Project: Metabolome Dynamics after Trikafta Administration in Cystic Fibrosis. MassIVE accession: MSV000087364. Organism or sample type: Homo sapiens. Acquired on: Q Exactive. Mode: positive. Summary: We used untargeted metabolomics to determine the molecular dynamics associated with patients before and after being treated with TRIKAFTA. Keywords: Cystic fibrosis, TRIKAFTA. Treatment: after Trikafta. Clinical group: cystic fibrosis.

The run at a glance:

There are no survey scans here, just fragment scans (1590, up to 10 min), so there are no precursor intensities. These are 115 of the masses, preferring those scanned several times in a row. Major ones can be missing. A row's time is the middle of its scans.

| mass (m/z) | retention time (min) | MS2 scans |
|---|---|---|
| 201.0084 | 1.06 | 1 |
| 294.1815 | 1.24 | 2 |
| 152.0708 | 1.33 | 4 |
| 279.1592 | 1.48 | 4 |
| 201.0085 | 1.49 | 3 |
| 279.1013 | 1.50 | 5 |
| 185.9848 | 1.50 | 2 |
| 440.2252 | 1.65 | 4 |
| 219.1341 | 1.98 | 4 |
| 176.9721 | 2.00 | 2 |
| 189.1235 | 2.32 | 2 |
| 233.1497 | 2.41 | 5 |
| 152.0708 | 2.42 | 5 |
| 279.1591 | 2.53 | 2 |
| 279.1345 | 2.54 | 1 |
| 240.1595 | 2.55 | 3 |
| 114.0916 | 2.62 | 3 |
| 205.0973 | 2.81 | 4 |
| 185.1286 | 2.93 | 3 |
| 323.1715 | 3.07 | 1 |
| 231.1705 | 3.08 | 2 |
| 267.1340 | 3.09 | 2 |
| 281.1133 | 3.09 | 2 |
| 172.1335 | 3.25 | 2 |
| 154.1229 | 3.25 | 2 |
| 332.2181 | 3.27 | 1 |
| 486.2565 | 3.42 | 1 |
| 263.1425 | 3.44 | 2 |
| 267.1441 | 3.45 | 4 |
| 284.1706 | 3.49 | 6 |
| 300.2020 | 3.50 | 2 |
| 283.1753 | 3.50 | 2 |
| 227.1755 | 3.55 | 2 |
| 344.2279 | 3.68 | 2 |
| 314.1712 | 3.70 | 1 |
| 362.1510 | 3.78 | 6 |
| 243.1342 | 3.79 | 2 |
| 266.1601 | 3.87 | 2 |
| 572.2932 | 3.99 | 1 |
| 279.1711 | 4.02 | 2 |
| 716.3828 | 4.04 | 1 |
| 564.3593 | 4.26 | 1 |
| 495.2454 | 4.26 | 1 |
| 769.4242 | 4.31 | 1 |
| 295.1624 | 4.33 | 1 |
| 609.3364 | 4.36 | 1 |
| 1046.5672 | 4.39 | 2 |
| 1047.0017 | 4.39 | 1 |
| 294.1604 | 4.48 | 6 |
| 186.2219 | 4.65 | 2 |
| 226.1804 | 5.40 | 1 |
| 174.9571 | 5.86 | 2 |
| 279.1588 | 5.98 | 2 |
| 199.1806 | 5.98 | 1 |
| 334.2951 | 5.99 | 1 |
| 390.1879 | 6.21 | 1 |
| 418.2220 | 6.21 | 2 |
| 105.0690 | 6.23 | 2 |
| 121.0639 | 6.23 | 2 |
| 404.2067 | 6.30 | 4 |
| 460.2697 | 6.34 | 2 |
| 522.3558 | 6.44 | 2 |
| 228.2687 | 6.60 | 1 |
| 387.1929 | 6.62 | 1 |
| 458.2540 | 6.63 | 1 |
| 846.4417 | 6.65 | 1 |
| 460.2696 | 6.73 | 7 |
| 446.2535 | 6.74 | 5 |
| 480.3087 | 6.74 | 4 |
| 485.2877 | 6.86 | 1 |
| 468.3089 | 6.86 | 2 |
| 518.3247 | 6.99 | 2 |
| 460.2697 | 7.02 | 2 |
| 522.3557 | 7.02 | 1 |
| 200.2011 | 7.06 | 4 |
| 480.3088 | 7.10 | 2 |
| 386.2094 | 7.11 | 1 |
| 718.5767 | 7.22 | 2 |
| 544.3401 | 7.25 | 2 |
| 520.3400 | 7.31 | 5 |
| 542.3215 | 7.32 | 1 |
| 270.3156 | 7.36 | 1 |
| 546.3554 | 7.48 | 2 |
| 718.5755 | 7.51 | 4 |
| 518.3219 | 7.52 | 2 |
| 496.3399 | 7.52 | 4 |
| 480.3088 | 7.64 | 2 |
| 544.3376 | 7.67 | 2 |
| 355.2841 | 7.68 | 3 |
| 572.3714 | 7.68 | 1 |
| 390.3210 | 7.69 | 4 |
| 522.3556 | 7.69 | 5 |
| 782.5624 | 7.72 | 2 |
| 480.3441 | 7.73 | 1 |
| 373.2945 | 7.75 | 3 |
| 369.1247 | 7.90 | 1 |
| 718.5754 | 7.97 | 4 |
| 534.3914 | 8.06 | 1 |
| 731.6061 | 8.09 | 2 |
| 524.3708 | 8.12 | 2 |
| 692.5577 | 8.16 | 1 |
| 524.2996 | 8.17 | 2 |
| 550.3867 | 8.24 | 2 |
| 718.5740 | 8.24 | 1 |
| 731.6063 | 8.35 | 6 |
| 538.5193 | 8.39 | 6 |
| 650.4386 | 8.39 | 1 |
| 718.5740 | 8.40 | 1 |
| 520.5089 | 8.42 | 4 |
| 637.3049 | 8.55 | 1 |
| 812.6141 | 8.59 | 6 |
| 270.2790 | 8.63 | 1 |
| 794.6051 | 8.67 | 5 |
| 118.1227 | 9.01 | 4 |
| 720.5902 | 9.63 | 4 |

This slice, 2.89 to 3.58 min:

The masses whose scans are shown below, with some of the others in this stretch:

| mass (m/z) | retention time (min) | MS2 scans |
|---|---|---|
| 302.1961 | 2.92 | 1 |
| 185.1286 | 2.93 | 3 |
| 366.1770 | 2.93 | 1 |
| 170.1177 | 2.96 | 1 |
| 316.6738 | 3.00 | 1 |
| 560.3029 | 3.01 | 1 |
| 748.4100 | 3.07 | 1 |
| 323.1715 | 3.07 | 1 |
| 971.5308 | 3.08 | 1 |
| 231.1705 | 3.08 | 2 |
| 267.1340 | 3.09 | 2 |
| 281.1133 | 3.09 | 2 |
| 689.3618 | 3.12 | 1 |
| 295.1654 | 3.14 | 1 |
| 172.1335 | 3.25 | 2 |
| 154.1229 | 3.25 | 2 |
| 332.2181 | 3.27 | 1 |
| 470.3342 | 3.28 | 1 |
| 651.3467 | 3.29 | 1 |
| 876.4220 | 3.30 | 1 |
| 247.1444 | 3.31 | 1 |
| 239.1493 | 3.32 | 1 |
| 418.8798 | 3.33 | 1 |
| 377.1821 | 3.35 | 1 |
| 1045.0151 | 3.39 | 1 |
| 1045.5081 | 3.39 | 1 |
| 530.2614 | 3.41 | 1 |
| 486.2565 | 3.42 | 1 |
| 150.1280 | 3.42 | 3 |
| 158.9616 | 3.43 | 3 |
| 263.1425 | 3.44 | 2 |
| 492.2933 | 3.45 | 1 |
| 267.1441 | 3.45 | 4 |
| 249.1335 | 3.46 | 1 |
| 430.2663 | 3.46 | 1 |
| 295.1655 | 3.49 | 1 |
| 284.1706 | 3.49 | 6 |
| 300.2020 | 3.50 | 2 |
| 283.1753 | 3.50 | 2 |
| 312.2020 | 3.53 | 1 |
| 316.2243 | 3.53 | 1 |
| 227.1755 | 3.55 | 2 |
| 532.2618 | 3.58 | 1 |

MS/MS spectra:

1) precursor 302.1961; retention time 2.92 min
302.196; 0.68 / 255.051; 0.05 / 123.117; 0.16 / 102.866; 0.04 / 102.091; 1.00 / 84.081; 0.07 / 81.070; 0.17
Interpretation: Tentatively CC1(C)CC(OC(=O)CCC(=O)O)CC(C)(C)N1CCO (C15H27NO5, [M+H]+).
Candidates for C15H27NO5 [M+H]+, with the chance of each:
  0.64 CC1(C)CC(OC(=O)CCC(=O)O)CC(C)(C)N1CCO
  0.05 CC1(C)CC(O)CC(C)(C)N1CCOC(=O)CCC(=O)O
  0.04 CCON1C(C)(C)CC(OC(=O)CCC(=O)O)CC1(C)C
  0.03 CC(O)N1C(C)(C)CC(OC(=O)CCC(=O)O)CC1(C)C
  0.24 none of these
Peaks:
  m/z 302.196 precursor
  m/z 123.117 C9H15+ (C6H13NO5 lost)
  m/z 102.091 C5H12NO+
  m/z 84.081 C5H10N+
  m/z 81.070 C6H9+

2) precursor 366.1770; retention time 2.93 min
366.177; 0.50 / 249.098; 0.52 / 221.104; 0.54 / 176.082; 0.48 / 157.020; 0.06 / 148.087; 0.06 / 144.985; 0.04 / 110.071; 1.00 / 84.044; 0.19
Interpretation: Ion formula C16H24N5O5+; adduct and structure open. Likely class: Polypeptides.
Peaks:
  m/z 366.177 precursor
  m/z 249.098 C11H13N4O3+ (C5H11NO2 lost)
  m/z 221.104 C10H13N4O2+ (C6H11NO3 lost)
  m/z 176.082 C9H10N3O+ (C7H14N2O4 lost)
  m/z 148.087 C8H10N3+
  m/z 110.071 C5H8N3+
  m/z 84.044 C4H6NO+

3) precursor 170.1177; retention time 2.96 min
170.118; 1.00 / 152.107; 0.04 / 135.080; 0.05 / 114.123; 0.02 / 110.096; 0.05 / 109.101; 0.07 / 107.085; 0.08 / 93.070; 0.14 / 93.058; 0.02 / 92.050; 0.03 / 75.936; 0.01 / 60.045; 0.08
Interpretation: Ion formula C9H16NO2+; adduct and structure open.
Candidates for C9H15NO2 [M+H]+, with the chance of each:
  0.24 1-(hydroxymethyl)-2-azaspiro[4.4]nonan-3-one, O=C1CC2(CCCC2)C(CO)N1
  0.05 4-hydroxy-3,4,4a,5,6,7,8,8a-octahydro-1H-quinolin-2-one, O=C1CC(O)C2CCCCC2N1
  0.71 none of these
Peaks:
  m/z 170.118 precursor
  m/z 152.107 C9H14NO+ (H2O lost)
  m/z 135.080 C9H11O+ (H2O + NH3 lost)
  m/z 110.096 C7H12N+ (C2H4O2 lost)
  m/z 109.101 C8H13+ (CH3NO2 lost)
  m/z 107.085 C8H11+ (CH5NO2 lost)
  m/z 93.070 C7H9+ (C2H7NO2 lost)
  m/z 93.058 C6H7N+•
  m/z 92.050 C6H6N+
  m/z 60.045 C2H6NO+ (C7H10O lost)

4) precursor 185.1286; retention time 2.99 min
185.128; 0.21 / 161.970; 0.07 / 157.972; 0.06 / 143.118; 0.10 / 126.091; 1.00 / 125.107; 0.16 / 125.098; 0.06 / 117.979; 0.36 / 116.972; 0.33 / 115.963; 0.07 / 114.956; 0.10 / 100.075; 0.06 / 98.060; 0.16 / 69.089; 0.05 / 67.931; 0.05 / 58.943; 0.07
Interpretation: Tentatively N-[3-(2-oxopyrrolidin-1-yl)propyl]acetamide, CC(=O)NCCCN1CCCC1=O (C9H16N2O2, [M+H]+).
Candidates for C9H16N2O2 [M+H]+, with the chance of each:
  0.66 N-[3-(2-oxopyrrolidin-1-yl)propyl]acetamide, CC(=O)NCCCN1CCCC1=O
  0.34 none of these
Peaks:
  m/z 185.128 precursor
  m/z 143.118 C7H15N2O+ (C2H2O lost)
  m/z 126.091 C7H12NO+ (C2H5NO lost)
  m/z 125.107 C7H13N2+ (C2H4O2 lost)
  m/z 100.075 C5H10NO+ (C4H7NO lost)
  m/z 98.060 C5H8NO+ (C4H9NO lost)

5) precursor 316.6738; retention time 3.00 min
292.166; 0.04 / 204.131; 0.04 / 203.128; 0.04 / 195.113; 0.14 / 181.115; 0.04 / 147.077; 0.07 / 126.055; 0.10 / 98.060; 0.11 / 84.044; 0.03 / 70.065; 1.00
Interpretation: By mass alone: 98.060 C5H8NO+, 70.065 C4H8N+. No formula scored well. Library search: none.

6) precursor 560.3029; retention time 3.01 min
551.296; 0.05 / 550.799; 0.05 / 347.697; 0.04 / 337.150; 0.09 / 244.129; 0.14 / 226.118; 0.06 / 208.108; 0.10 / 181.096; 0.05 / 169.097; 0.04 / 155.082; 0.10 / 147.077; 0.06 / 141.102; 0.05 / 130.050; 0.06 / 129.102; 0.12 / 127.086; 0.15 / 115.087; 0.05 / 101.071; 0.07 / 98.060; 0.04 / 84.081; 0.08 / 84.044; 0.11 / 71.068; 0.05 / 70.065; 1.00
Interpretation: By mass alone: 147.077 C5H11N2O3+, 130.050 C5H8NO3+, 129.102 C6H13N2O+, 127.086 C6H11N2O+, 101.071 C4H9N2O+, 84.081 C5H10N+, 84.044 C4H6NO+, 70.065 C4H8N+. No formula scored well. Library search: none.

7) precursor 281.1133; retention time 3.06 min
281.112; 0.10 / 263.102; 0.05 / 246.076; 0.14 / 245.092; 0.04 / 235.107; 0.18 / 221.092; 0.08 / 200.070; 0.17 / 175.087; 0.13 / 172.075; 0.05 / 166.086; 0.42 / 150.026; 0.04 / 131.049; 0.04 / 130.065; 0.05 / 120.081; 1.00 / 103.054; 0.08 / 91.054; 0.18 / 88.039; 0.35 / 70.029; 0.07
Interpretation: Asp-Phe, C13H16N2O5, [M+H]+, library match (level 2). SMILES NC(CC(=O)O)C(=O)NC(Cc1ccccc1)C(=O)O. Class: Carboxylic acids and derivatives.
Peaks:
  m/z 281.112 precursor
  m/z 263.102 C13H15N2O4+ (H2O lost)
  m/z 246.076 C13H12NO4+ (H2O + NH3 lost)
  m/z 245.092 C13H13N2O3+ (2 H2O lost)
  m/z 235.107 C12H15N2O3+ (CH2O2 lost)
  m/z 221.092 C11H13N2O3+ from *C(N)C(=O)NC(Cc1ccccc1)C(=O)O
  m/z 200.070 C12H10NO2+
  m/z 175.087 C10H11N2O+ (C3H6O4 lost)
  m/z 172.075 C11H10NO+ (C2H7NO4 lost)
  m/z 166.086 C9H12NO2+ from *NC(Cc1ccccc1)C(=O)O
  m/z 131.049 C9H7O+ (C4H10N2O4 lost)
  m/z 130.065 C9H8N+ (C4H9NO5 lost)
  m/z 120.081 C8H10N+ phenylalanine immonium
  m/z 103.054 C8H7+ (C5H10N2O5 lost)
  m/z 91.054 C7H7+ benzyl/tropylium
  m/z 88.039 C3H6NO2+ (C10H11NO3 lost)
  m/z 70.029 C3H4NO+

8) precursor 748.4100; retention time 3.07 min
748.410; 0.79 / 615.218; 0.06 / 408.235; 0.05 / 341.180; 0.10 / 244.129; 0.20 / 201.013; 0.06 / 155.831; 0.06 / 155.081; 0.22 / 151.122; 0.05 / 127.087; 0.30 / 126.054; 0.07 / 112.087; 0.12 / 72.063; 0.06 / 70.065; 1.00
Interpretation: Ion C33H54N11O9+, likely [M+H]+ of C33H53N11O9; structure open. Likely class: Polypeptides.
Candidates for C33H53N11O9 [M+H]+, with the chance of each:
  0.17 NCC(=O)N1CCCC1C(=O)N1CCCC1C(=O)NC(CCCN=C(N)N)C(=O)N1CCCC1C(=O)N1CCCC1C(=O)NC(CCC(N)=O)C(=O)O (in silico)
  0.83 none of these
Peaks:
  m/z 748.410 precursor
  m/z 244.129 C10H18N3O4+
  m/z 155.081 C7H11N2O2+
  m/z 151.122 C9H15N2+
  m/z 127.087 C6H11N2O+
  m/z 126.054 C6H8NO2+
  m/z 112.087 C5H10N3+
  m/z 70.065 C4H8N+

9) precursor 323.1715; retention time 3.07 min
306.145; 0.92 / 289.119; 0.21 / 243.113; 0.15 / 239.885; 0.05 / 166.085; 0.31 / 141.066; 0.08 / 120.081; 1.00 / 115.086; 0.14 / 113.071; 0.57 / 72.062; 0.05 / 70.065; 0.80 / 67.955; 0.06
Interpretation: Ion C15H23N4O4+, likely [M+H]+ of C15H22N4O4; structure open. Likely class: Carboxylic acids and derivatives.
Candidates for C15H22N4O4 [M+H]+, with the chance of each:
  0.21 NC(=O)NCCCC(N)C(=O)NC(Cc1ccccc1)C(=O)O (in silico)
  0.79 none of these
Peaks:
  m/z 306.145 C15H20N3O4+ (NH3 lost)
  m/z 243.113 C14H15N2O2+
  m/z 166.085 C9H12NO2+ (C6H11N3O2 lost)
  m/z 141.066 C6H9N2O2+ (C9H14N2O2 lost)
  m/z 120.081 C8H10N+
  m/z 115.086 C5H11N2O+
  m/z 113.071 C5H9N2O+
  m/z 70.065 C4H8N+

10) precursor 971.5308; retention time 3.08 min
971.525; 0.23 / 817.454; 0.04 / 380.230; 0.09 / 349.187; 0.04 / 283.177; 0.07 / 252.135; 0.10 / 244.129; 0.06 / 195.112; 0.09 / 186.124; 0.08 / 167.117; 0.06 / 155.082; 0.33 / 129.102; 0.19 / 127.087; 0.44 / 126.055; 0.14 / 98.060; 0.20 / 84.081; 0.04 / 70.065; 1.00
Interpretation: Tentative composition C45H71N12O12+. Likely class: Polypeptides.
Candidates for C45H70N12O12 [M+H]+, with the chance of each:
  0.11 NCCCCC(NC(=O)CNC(=O)C1CCCN1C(=O)C1CCCN1C(=O)C1CCCN1C(=O)C1CCCN1C(=O)C1CCCN1C(=O)CN)C(=O)N1CCCC1C(=O)NC(CCC(N)=O)C(=O)O (in silico)
  0.89 none of these
Peaks:
  m/z 971.525 precursor
  m/z 283.177 C13H23N4O3+
  m/z 252.135 C14H20O4+•
  m/z 244.129 C10H18N3O4+
  m/z 195.112 C10H15N2O2+
  m/z 186.124 C8H16N3O2+
  m/z 167.117 C9H15N2O+
  m/z 155.082 C7H11N2O2+
  m/z 129.102 C6H13N2O+
  m/z 127.087 C6H11N2O+
  m/z 126.055 C6H8NO2+
  m/z 98.060 C5H8NO+
  m/z 70.065 C4H8N+

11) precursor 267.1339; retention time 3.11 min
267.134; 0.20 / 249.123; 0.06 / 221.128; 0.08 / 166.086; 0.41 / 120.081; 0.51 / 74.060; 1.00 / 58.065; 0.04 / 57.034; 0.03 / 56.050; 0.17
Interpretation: Putatively H-Thr-Phe-OH (C13H18N2O4, [M+H]+): CC(O)C(N)C(=O)NC(Cc1ccccc1)C(=O)O Isomers are not excluded. Compound class: Organic acids and derivatives > Carboxylic acids and derivatives.
Peaks:
  m/z 267.134 precursor
  m/z 249.123 C13H17N2O3+ (H2O lost)
  m/z 221.128 C12H17N2O2+ (CH2O2 lost)
  m/z 166.086 C9H12NO2+ from *NC(Cc1ccccc1)C(=O)O
  m/z 120.081 C8H10N+ phenylalanine immonium
  m/z 74.060 C3H8NO+ (C10H11NO3 lost)
  m/z 58.065 C3H8N+
  m/z 57.034 C3H5O+
  m/z 56.050 C3H6N+

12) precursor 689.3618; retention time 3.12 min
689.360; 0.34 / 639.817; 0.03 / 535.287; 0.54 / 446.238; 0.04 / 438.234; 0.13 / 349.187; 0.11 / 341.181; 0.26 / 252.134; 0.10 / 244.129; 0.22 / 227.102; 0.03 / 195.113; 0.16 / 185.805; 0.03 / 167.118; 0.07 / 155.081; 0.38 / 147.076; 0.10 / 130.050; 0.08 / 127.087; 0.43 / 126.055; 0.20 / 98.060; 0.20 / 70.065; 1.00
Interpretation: Ion C32H49N8O9+, likely [M+H]+ of C32H48N8O9; structure open. Likely class: Polypeptides.
Candidates for C32H48N8O9 [M+H]+, with the chance of each:
  0.22 NCC(=O)N1CCCC1C(=O)N1CCCC1C(=O)N1CCCC1C(=O)N1CCCC1C(=O)N1CCCC1C(=O)NC(CCC(N)=O)C(=O)O (in silico)
  0.78 none of these
Peaks:
  m/z 689.360 precursor
  m/z 535.287 C25H39N6O7+ (C7H10N2O2 lost)
  m/z 438.234 C20H32N5O6+
  m/z 252.134 C12H18N3O3+
  m/z 244.129 C10H18N3O4+
  m/z 195.113 C10H15N2O2+
  m/z 167.118 C9H15N2O+
  m/z 155.081 C7H11N2O2+
  m/z 147.076 C5H11N2O3+
  m/z 130.050 C5H8NO3+
  m/z 127.087 C6H11N2O+
  m/z 126.055 C6H8NO2+
  m/z 98.060 C5H8NO+
  m/z 70.065 C4H8N+

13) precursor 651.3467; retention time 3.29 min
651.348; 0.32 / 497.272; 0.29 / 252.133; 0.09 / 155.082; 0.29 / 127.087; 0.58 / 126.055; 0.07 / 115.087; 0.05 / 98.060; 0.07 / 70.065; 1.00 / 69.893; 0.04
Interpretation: Tentative composition C29H47N8O9+. Another ion of the same compound would help confirm this.
Peaks:
  m/z 651.348 precursor
  m/z 497.272 C22H37N6O7+ (C7H10N2O2 lost)
  m/z 155.082 C7H11N2O2+
  m/z 127.087 C6H11N2O+
  m/z 126.055 C6H8NO2+
  m/z 115.087 C5H11N2O+
  m/z 98.060 C5H8NO+
  m/z 70.065 C4H8N+

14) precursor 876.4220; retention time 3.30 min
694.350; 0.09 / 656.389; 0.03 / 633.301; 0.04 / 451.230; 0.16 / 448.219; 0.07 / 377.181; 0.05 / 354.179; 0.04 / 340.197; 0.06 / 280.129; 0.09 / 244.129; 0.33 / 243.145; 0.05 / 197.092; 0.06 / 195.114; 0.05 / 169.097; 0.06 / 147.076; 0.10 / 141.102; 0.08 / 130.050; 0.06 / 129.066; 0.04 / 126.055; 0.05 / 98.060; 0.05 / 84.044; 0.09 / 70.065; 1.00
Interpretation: By mass alone: 147.076 C5H11N2O3+, 141.102 C7H13N2O+, 130.050 C5H8NO3+, 126.055 C6H8NO2+, 84.044 C4H6NO+, 70.065 C4H8N+. No formula scored well. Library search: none.

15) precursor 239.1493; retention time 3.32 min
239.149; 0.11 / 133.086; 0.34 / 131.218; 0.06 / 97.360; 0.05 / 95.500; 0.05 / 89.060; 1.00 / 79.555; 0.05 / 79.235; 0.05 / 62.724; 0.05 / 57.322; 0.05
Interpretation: Tentatively pentaethylene glycol, OCCOCCOCCOCCOCCO (C10H22O6, [M+H]+). This scan alone may not settle the call.
Candidates for C10H22O6 [M+H]+, with the chance of each:
  0.63 pentaethylene glycol, OCCOCCOCCOCCOCCO
  0.03 4-[2-[2-(2-hydroxyethoxy)ethoxy]ethoxy]butane-1,3-diol, OCCOCCOCCOCC(O)CCO
  0.34 none of these
Peaks:
  m/z 239.149 precursor
  m/z 133.086 C6H13O3+ (C4H10O3 lost)
  m/z 89.060 C4H9O2+ (C6H14O4 lost)

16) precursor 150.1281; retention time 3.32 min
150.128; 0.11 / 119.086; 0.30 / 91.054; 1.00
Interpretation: Ion formula C10H16N+; adduct and structure open. Likely class: Benzene and substituted derivatives.
Peaks:
  m/z 150.128 precursor
  m/z 119.086 C9H11+ (CH5N lost)
  m/z 91.054 C7H7+ (C3H9N lost)

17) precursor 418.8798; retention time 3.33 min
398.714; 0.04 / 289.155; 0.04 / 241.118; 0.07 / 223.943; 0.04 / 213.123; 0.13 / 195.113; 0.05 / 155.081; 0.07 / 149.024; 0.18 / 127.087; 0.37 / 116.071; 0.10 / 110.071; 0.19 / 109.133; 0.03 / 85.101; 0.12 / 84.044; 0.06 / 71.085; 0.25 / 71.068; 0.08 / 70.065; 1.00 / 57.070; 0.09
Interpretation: By mass alone: 155.081 C7H11N2O2+, 127.087 C6H11N2O+, 116.071 C5H10NO2+, 110.071 C5H8N3+, 85.101 C6H13+, 84.044 C4H6NO+, 71.085 C5H11+, 70.065 C4H8N+, 57.070 C4H9+. No formula scored well. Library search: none.

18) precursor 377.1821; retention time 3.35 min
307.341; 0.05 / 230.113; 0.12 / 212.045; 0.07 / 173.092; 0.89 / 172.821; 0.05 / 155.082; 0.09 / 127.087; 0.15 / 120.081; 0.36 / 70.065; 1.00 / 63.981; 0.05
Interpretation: Candidate ion formulas, none certain: C18H25N4O5+ 0.52. Top candidate: [M+H]+ of C18H24N4O5. If C18H25N4O5+: peaks explained: 230.113 C9H16N3O4+, 173.092 C7H13N2O3+, 155.082 C7H11N2O2+, 127.087 C6H11N2O+, 120.081 C8H10N+, 70.065 C4H8N+. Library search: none.

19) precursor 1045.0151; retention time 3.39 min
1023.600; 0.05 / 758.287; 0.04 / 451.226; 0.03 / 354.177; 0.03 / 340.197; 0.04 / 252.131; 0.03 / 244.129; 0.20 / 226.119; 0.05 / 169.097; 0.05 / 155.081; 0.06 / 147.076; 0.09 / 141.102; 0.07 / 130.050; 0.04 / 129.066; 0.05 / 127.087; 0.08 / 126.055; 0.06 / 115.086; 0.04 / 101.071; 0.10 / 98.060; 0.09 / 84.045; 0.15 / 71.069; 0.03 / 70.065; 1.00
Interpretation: By mass alone: 169.097 C8H13N2O2+, 155.081 C7H11N2O2+, 147.076 C5H11N2O3+, 141.102 C7H13N2O+, 127.087 C6H11N2O+, 126.055 C6H8NO2+, 101.071 C4H9N2O+, 98.060 C5H8NO+, 84.045 C4H6NO+, 70.065 C4H8N+. No formula scored well. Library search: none.

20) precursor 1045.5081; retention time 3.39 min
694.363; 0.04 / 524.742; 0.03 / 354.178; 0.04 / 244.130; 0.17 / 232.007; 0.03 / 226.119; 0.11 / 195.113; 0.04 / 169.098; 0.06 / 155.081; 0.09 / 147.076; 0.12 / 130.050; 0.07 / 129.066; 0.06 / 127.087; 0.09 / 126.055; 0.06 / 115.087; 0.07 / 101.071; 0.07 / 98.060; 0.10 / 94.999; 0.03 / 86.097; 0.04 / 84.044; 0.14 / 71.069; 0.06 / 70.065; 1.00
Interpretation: By mass alone: 169.098 C8H13N2O2+, 155.081 C7H11N2O2+, 147.076 C5H11N2O3+, 130.050 C5H8NO3+, 129.066 C5H9N2O2+, 127.087 C6H11N2O+, 126.055 C6H8NO2+, 115.087 C5H11N2O+, 101.071 C4H9N2O+, 98.060 C5H8NO+, 84.044 C4H6NO+, 70.065 C4H8N+. No formula scored well. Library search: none.

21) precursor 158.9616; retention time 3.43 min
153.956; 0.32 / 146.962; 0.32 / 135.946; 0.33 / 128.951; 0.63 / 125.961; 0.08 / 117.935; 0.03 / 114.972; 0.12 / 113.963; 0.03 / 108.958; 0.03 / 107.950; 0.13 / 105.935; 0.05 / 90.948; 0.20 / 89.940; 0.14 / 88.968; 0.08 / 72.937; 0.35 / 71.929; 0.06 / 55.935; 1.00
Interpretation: Likely salt cluster ion.

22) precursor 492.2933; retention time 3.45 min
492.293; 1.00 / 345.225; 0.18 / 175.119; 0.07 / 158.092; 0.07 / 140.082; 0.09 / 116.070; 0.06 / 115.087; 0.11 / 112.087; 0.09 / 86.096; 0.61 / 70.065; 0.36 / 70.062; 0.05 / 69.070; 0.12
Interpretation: Ion C23H38N7O5+, likely [M+H]+ of C23H37N7O5; structure open. Likely class: Polypeptides. This scan alone may not settle the call.
Candidates for C23H37N7O5 [M+H]+, with the chance of each:
  0.15 CCC(C)C(N)C(=O)NCC(=O)NC(CCCNC(=N)N)C(=O)NC(Cc1ccccc1)C(=O)O (in silico)
  0.85 none of these
Peaks:
  m/z 492.293 precursor
  m/z 345.225 C14H29N6O4+ (C9H9NO lost)
  m/z 175.119 C6H15N4O2+
  m/z 158.092 C6H12N3O2+
  m/z 140.082 C6H10N3O+
  m/z 116.070 C5H10NO2+
  m/z 115.087 C5H11N2O+
  m/z 112.087 C5H10N3+
  m/z 86.096 C5H12N+
  m/z 70.065 C4H8N+
  m/z 69.070 C5H9+

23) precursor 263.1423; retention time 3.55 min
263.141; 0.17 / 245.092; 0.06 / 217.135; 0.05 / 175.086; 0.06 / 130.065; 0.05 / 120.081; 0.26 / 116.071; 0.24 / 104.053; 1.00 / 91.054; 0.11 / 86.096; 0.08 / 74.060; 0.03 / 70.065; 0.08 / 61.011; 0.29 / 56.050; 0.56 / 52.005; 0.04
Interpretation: Ion C11H23N2O3S+, likely [M+H]+ of C11H22N2O3S; structure open. Likely class: Carboxylic acids and derivatives.
Peaks:
  m/z 263.141 precursor
  m/z 130.065 C9H8N+
  m/z 120.081 C8H10N+
  m/z 116.071 C5H10NO2+ (C6H13NOS lost)
  m/z 104.053 C4H10NS+ (C7H13NO3 lost)
  m/z 91.054 C7H7+
  m/z 86.096 C5H12N+ (C6H11NO3S lost)
  m/z 70.065 C4H8N+ (C7H15NO3S lost)
  m/z 61.011 C2H5S+
  m/z 56.050 C3H6N+

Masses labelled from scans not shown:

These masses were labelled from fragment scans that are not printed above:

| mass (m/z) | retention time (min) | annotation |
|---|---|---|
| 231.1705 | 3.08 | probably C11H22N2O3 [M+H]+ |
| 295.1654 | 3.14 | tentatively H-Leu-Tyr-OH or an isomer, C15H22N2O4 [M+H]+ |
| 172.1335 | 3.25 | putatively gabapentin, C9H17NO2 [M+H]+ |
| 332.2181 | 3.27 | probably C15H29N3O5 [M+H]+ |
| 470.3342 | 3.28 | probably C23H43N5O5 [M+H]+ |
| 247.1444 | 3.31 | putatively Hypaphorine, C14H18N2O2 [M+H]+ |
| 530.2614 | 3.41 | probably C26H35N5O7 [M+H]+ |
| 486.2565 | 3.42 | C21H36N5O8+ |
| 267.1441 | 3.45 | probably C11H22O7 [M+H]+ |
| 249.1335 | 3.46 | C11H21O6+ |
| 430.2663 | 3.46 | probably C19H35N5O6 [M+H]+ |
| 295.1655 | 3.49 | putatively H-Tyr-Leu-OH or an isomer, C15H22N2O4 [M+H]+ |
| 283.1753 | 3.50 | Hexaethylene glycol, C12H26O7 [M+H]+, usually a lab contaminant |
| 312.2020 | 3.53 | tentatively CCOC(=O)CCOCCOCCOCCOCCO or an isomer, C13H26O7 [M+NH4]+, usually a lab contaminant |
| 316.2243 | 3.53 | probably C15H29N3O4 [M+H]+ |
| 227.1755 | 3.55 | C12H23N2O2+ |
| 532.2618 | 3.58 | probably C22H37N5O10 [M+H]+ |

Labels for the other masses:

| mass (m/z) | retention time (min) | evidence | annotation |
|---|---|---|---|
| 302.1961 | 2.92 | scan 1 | tentatively CC1(C)CC(OC(=O)CCC(=O)O)CC(C)(C)N1CCO, C15H27NO5 [M+H]+, usually a lab contaminant |
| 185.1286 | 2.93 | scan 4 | tentatively N-[3-(2-oxopyrrolidin-1-yl)propyl]acetamide, C9H16N2O2 [M+H]+ |
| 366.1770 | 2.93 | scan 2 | C16H24N5O5+ |
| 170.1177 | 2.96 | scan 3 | C9H16NO2+ |
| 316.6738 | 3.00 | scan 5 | unknown |
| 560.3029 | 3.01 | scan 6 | unknown |
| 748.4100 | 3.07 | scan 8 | probably C33H53N11O9 [M+H]+ |
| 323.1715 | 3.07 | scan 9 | probably C15H22N4O4 [M+H]+ |
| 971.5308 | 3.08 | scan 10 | tentatively C45H71N12O12+ |
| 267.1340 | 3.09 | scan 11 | putatively H-Thr-Phe-OH, C13H18N2O4 [M+H]+ |
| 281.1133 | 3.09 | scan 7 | putatively Asp-Phe, C13H16N2O5 [M+H]+ |
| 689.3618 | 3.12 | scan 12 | probably C32H48N8O9 [M+H]+ |
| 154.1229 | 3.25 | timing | probably [M+H-H2O]+ of the molecule that gives 172.1335 (putatively gabapentin) |
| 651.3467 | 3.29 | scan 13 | tentatively C29H47N8O9+ |
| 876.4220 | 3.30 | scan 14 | unknown |
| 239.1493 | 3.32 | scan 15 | tentatively pentaethylene glycol, C10H22O6 [M+H]+, usually a lab contaminant |
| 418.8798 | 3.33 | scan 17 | unknown |
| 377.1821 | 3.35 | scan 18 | unknown |
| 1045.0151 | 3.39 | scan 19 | unknown |
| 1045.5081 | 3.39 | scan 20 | unknown |
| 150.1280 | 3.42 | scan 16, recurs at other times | C10H16N+ (perhaps background, or a peak's tail) |
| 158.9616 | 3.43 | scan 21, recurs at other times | probably a salt cluster ion (perhaps background, or a peak's tail) |
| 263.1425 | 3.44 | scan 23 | probably C11H22N2O3S [M+H]+ |
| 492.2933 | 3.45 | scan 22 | probably C23H37N7O5 [M+H]+ |
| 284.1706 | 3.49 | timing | probably [M+NH4]+ of the molecule that gives 267.1441 (C11H22O7) |
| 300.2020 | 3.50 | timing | probably [M+NH4]+ of the molecule that gives 283.1753 (Hexaethylene glycol), usually a lab contaminant |

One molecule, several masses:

- At 3.25 min, 2 masses probably come from one molecule, putatively gabapentin (C9H17NO2): 172.1335 [M+H]+ and 154.1229 [M+H-H2O]+.
- At 3.45 min, 2 masses probably come from one molecule, C11H22O7: 267.1441 [M+H]+ and 284.1706 [M+NH4]+.
- At 3.50 min, 2 masses probably come from one molecule, Hexaethylene glycol (C12H26O7), usually a lab contaminant: 283.1753 [M+H]+ and 300.2020 [M+NH4]+.